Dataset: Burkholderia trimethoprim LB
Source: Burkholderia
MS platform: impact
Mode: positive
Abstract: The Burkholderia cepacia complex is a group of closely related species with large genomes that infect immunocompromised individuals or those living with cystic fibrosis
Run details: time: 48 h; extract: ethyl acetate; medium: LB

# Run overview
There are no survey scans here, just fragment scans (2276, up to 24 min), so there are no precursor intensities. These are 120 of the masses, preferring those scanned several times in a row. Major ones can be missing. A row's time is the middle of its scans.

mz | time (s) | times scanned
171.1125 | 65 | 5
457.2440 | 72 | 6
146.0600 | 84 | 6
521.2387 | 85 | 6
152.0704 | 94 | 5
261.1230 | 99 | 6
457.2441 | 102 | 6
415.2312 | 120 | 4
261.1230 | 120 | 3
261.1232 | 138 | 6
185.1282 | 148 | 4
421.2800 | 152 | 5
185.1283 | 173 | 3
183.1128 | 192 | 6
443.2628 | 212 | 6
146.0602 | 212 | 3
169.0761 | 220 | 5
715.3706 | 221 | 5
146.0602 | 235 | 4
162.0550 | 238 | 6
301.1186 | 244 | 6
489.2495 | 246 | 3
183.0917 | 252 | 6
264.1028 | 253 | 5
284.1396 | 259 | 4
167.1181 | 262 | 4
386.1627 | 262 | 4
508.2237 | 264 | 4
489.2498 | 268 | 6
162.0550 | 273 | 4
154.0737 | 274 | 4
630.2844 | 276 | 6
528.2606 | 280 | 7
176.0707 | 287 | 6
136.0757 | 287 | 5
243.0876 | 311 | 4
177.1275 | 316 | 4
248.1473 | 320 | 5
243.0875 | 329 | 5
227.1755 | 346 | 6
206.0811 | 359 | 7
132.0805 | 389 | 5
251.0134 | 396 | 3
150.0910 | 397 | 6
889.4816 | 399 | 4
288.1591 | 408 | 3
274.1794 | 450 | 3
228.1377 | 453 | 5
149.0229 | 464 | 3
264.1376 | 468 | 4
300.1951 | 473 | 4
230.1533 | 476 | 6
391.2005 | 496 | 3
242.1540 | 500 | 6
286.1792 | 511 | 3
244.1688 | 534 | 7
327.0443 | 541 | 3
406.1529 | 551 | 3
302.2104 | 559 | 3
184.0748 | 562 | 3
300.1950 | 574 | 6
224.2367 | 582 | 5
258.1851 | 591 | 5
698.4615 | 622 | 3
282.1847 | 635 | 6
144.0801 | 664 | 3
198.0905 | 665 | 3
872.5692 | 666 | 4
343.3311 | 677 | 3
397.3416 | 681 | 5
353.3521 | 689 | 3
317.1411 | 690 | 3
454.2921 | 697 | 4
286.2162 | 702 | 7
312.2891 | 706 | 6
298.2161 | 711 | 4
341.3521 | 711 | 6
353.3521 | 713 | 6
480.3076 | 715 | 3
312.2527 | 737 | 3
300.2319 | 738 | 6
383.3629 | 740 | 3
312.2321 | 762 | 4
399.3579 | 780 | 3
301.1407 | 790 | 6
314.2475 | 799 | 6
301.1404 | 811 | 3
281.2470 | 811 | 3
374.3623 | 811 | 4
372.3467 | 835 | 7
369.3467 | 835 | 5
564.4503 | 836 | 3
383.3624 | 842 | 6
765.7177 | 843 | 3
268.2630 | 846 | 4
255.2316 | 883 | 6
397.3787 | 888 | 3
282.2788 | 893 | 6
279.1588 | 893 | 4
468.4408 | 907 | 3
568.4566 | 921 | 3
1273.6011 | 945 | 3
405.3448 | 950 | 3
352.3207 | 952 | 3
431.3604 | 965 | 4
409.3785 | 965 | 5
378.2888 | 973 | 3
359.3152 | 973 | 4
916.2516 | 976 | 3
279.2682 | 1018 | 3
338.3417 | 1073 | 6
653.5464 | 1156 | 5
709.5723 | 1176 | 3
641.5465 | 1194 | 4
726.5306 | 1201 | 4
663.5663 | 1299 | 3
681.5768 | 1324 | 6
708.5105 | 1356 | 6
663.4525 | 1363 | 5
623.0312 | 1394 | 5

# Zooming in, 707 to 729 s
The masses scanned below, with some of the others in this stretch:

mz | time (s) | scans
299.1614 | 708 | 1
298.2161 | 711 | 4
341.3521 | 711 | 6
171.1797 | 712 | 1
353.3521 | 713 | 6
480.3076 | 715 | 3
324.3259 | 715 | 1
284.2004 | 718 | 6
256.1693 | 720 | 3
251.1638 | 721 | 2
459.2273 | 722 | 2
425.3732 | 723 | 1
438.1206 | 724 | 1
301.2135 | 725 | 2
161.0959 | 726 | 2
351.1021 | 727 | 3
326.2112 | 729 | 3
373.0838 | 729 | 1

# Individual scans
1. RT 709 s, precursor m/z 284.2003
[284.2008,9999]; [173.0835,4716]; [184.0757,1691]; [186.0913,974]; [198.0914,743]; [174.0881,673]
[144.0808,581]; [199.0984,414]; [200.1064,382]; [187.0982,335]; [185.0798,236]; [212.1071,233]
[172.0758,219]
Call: Ion C19H26NO+; neutral C19H25NO, RDBE 8; structure open.
Peaks:
- 284.2008: precursor
- 212.1071: C14H14NO+ (C5H12 lost)
- 200.1064: C13H14NO+ (C6H12 lost)
- 198.0914: C13H12NO+ (C6H14 lost)
- 186.0913: C12H12NO+ (C7H14 lost)
- 184.0757: C12H10NO+
- 173.0835: C11H11NO+•
- 172.0758: C11H10NO+
- 144.0808: C10H10N+

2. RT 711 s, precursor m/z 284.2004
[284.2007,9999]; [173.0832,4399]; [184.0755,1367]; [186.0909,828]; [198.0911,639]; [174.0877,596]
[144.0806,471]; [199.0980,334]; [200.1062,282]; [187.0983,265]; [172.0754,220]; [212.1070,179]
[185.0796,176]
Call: Formula only (level 4): C19H25NO, [M+H]+.
Peaks:
- 284.2007: precursor
- 212.1070: C14H14NO+ (C5H12 lost)
- 200.1062: C13H14NO+ (C6H12 lost)
- 198.0911: C13H12NO+ (C6H14 lost)
- 186.0909: C12H12NO+ (C7H14 lost)
- 184.0755: C12H10NO+
- 173.0832: C11H11NO+•
- 172.0754: C11H10NO+
- 144.0806: C10H10N+

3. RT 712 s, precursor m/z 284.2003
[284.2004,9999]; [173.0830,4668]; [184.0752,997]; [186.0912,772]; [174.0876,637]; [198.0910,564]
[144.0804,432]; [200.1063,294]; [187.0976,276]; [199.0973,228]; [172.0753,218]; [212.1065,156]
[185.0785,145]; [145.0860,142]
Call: Ion formula C19H26NO+; adduct and structure open.
Peaks:
- 284.2004: precursor
- 200.1063: C13H14NO+ (C6H12 lost)
- 198.0910: C13H12NO+ (C6H14 lost)
- 186.0912: C12H12NO+ (C7H14 lost)
- 184.0752: C12H10NO+
- 173.0830: C11H11NO+•
- 172.0753: C11H10NO+
- 144.0804: C10H10N+

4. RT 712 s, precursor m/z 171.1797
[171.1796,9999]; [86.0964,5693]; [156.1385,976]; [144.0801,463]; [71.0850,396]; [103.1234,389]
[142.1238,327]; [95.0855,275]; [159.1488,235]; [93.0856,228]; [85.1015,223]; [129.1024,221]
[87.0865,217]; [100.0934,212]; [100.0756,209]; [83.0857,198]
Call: Possibly a dimer of the ion at 86.0964. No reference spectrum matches. Formula: undetermined.

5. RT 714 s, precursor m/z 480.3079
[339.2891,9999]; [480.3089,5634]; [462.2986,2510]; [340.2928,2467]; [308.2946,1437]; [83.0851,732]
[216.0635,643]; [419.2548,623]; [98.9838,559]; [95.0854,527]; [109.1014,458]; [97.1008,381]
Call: LPE 18:1, C23H46NO7P, [M+H]+; lysophosphatidylethanolamine by its class-specific fragments.
Peaks:
- 480.3089: precursor
- 462.2986: C23H45NO6P+ (H2O lost)
- 419.2548: C21H40O6P+ (C2H7NO lost)
- 339.2891: C21H39O3+
- 308.2946: C20H38NO+
- 216.0635: C5H15NO6P+
- 109.1014: C8H13+
- 98.9838: H4O4P+
- 95.0854: C7H11+
- 83.0851: C6H11+

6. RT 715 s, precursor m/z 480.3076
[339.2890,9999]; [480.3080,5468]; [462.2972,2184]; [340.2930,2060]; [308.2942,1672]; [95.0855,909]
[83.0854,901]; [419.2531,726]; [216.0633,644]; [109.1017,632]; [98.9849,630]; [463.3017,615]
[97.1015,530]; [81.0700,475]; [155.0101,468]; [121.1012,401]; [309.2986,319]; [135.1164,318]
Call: [M+H]+ of LPE 18:1, C23H46NO7P (rule-based lipid annotation).
Peaks:
- 480.3080: precursor
- 462.2972: C23H45NO6P+ (H2O lost)
- 419.2531: C21H40O6P+ (C2H7NO lost)
- 339.2890: C21H39O3+
- 308.2942: C20H38NO+
- 216.0633: C5H15NO6P+
- 155.0101: C3H8O5P+
- 121.1012: C9H13+
- 109.1017: C8H13+
- 98.9849: H4O4P+
- 97.1015: C7H13+
- 95.0855: C7H11+
- 83.0854: C6H11+
- 81.0700: C6H9+

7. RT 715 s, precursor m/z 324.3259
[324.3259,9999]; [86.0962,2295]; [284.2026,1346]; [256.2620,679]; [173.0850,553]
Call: Ion formula C21H42NO+; adduct and structure open.
Structure candidates for C21H41NO [M+H]+, most likely first:
- 1-piperidin-1-ylhexadecan-1-one, CCCCCCCCCCCCCCCC(=O)N1CCCCC1 0.47
- N-cyclopentylhexadecanamide, CCCCCCCCCCCCCCCC(=O)NC1CCCC1 0.15
- something else 0.38
Peaks:
- 324.3259: precursor
- 256.2620: C16H34NO+ (C5H8 lost)
- 86.0962: C5H12N+

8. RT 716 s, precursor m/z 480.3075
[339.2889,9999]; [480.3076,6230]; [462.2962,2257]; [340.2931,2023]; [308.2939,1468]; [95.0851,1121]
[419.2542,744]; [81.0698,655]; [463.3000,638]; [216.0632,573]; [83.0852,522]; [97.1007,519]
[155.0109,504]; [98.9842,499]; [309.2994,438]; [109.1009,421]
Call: Level 3: LPE 18:1 | C23H46NO7P | [M+H]+.
Peaks:
- 480.3076: precursor
- 462.2962: C23H45NO6P+ (H2O lost)
- 419.2542: C21H40O6P+ (C2H7NO lost)
- 339.2889: C21H39O3+
- 308.2939: C20H38NO+
- 216.0632: C5H15NO6P+
- 155.0109: C3H8O5P+
- 109.1009: C8H13+
- 98.9842: H4O4P+
- 97.1007: C7H13+
- 95.0851: C7H11+
- 83.0852: C6H11+
- 81.0698: C6H9+

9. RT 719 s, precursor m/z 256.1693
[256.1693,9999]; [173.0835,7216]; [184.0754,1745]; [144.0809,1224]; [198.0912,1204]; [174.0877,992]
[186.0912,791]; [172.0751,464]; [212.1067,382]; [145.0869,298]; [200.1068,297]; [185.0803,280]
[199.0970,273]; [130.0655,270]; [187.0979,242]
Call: Ion formula C17H22NO+; adduct and structure open. Likely class: Quinolines and derivatives.
Peaks:
- 256.1693: precursor
- 212.1067: C14H14NO+ (C3H8 lost)
- 200.1068: C13H14NO+ (C4H8 lost)
- 198.0912: C13H12NO+ (C4H10 lost)
- 186.0912: C12H12NO+ (C5H10 lost)
- 184.0754: C12H10NO+ (C5H12 lost)
- 173.0835: C11H11NO+•
- 172.0751: C11H10NO+ (C6H12 lost)
- 144.0809: C10H10N+

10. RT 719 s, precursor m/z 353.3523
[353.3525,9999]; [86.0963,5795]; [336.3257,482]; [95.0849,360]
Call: Ion formula C22H45N2O+; adduct and structure open.
Peaks:
- 353.3525: precursor
- 336.3257: C22H42NO+ (NH3 lost)
- 95.0849: C7H11+
- 86.0963: C5H12N+

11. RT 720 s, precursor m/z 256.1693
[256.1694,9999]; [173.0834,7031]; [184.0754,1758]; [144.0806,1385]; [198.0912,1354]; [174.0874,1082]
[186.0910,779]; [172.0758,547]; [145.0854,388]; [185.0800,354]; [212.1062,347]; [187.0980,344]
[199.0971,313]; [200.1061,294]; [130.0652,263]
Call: Ion formula C17H22NO+; adduct and structure open. Likely class: Quinolines and derivatives.
Peaks:
- 256.1694: precursor
- 212.1062: C14H14NO+ (C3H8 lost)
- 200.1061: C13H14NO+ (C4H8 lost)
- 198.0912: C13H12NO+ (C4H10 lost)
- 186.0910: C12H12NO+ (C5H10 lost)
- 184.0754: C12H10NO+ (C5H12 lost)
- 173.0834: C11H11NO+•
- 172.0758: C11H10NO+ (C6H12 lost)
- 144.0806: C10H10N+

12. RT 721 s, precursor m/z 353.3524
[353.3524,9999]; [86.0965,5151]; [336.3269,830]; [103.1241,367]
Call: Ion formula C22H45N2O+; adduct and structure open.
Peaks:
- 353.3524: precursor
- 336.3269: C22H42NO+ (NH3 lost)
- 86.0965: C5H12N+

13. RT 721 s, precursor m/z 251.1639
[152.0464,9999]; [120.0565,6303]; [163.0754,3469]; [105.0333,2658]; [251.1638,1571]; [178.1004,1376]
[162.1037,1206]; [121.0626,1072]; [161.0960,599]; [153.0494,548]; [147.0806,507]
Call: Ion formula C15H23O3+; adduct and structure open.
Peaks:
- 251.1638: precursor
- 163.0754: C10H11O2+ (C5H12O lost)
- 162.1037: C11H14O+•
- 161.0960: C11H13O+ (C4H10O2 lost)
- 152.0464: C8H8O3+•
- 147.0806: C10H11O+
- 120.0565: C8H8O+•
- 105.0333: C7H5O+

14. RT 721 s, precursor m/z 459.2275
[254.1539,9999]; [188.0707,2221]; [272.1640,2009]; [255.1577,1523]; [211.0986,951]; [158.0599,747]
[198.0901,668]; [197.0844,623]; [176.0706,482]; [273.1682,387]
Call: Tentative composition C28H31N2O4+.
Peaks:
- 272.1640: C17H22NO2+
- 254.1539: C17H20NO+
- 198.0901: C13H12NO+
- 188.0707: C11H10NO2+
- 176.0706: C10H10NO2+
- 158.0599: C10H8NO+

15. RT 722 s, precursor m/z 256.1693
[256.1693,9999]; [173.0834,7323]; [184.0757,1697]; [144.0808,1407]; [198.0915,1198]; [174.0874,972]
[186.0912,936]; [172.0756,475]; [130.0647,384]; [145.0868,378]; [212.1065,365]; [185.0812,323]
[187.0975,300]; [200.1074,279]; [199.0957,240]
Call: Ion formula C17H22NO+; adduct and structure open.
Peaks:
- 256.1693: precursor
- 212.1065: C14H14NO+ (C3H8 lost)
- 198.0915: C13H12NO+ (C4H10 lost)
- 186.0912: C12H12NO+ (C5H10 lost)
- 184.0757: C12H10NO+ (C5H12 lost)
- 173.0834: C11H11NO+•
- 172.0756: C11H10NO+ (C6H12 lost)
- 144.0808: C10H10N+
- 130.0647: C9H8N+

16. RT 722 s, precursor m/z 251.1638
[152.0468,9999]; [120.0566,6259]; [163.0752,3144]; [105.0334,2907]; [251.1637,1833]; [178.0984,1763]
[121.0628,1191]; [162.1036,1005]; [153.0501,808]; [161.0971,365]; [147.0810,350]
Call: Ion formula C15H23O3+; adduct and structure open.
Peaks:
- 251.1637: precursor
- 178.0984: C11H14O2+•
- 163.0752: C10H11O2+ (C5H12O lost)
- 162.1036: C11H14O+•
- 152.0468: C8H8O3+•
- 120.0566: C8H8O+•
- 105.0334: C7H5O+

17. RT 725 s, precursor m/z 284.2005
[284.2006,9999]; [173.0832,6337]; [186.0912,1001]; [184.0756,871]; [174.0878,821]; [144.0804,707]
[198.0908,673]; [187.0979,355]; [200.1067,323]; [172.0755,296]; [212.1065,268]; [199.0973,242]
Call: Ion formula C19H26NO+; adduct and structure open.
Peaks:
- 284.2006: precursor
- 212.1065: C14H14NO+ (C5H12 lost)
- 200.1067: C13H14NO+ (C6H12 lost)
- 198.0908: C13H12NO+ (C6H14 lost)
- 186.0912: C12H12NO+ (C7H14 lost)
- 184.0756: C12H10NO+
- 173.0832: C11H11NO+•
- 172.0755: C11H10NO+
- 144.0804: C10H10N+

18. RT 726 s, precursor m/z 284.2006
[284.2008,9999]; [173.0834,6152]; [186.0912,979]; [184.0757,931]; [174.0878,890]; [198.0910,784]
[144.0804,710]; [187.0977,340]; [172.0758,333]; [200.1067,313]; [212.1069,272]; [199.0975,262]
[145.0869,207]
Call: Ion formula C19H26NO+; adduct and structure open.
Peaks:
- 284.2008: precursor
- 212.1069: C14H14NO+ (C5H12 lost)
- 200.1067: C13H14NO+ (C6H12 lost)
- 198.0910: C13H12NO+ (C6H14 lost)
- 186.0912: C12H12NO+ (C7H14 lost)
- 184.0757: C12H10NO+
- 173.0834: C11H11NO+•
- 172.0758: C11H10NO+
- 144.0804: C10H10N+

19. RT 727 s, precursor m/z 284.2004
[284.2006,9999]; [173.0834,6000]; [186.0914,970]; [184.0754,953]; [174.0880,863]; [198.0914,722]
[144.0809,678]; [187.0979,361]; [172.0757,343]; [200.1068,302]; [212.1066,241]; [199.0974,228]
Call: Ion formula C19H26NO+; adduct and structure open.
Peaks:
- 284.2006: precursor
- 212.1066: C14H14NO+ (C5H12 lost)
- 200.1068: C13H14NO+ (C6H12 lost)
- 198.0914: C13H12NO+ (C6H14 lost)
- 186.0914: C12H12NO+ (C7H14 lost)
- 184.0754: C12H10NO+
- 173.0834: C11H11NO+•
- 172.0757: C11H10NO+
- 144.0809: C10H10N+

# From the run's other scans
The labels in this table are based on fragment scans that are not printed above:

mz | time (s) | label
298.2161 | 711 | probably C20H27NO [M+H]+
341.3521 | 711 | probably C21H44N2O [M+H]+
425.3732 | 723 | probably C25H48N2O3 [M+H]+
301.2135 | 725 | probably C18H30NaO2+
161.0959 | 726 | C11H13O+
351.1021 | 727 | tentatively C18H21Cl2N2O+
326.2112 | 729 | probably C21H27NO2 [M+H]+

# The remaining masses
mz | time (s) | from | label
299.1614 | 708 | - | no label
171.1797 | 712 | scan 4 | no label
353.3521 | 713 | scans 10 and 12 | C22H45N2O+
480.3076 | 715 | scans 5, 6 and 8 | LPE 18:1, C23H46NO7P [M+H]+
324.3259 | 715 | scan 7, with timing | probably [M+H-NH3]+ of the molecule that gives 341.3521 (C21H44N2O)
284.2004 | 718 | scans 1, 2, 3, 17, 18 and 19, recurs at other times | probably C19H25NO [M+H]+ (perhaps background, or a peak's tail)
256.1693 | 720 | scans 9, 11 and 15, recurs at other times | C17H22NO+ (perhaps background, or a peak's tail)
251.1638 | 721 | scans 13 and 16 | C15H23O3+
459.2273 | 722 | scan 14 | tentatively C28H31N2O4+
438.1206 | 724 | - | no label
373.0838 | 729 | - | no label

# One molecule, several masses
- At 711 s, 2 masses probably come from one molecule, C21H44N2O: 341.3521 [M+H]+ and 324.3259 [M+H-NH3]+.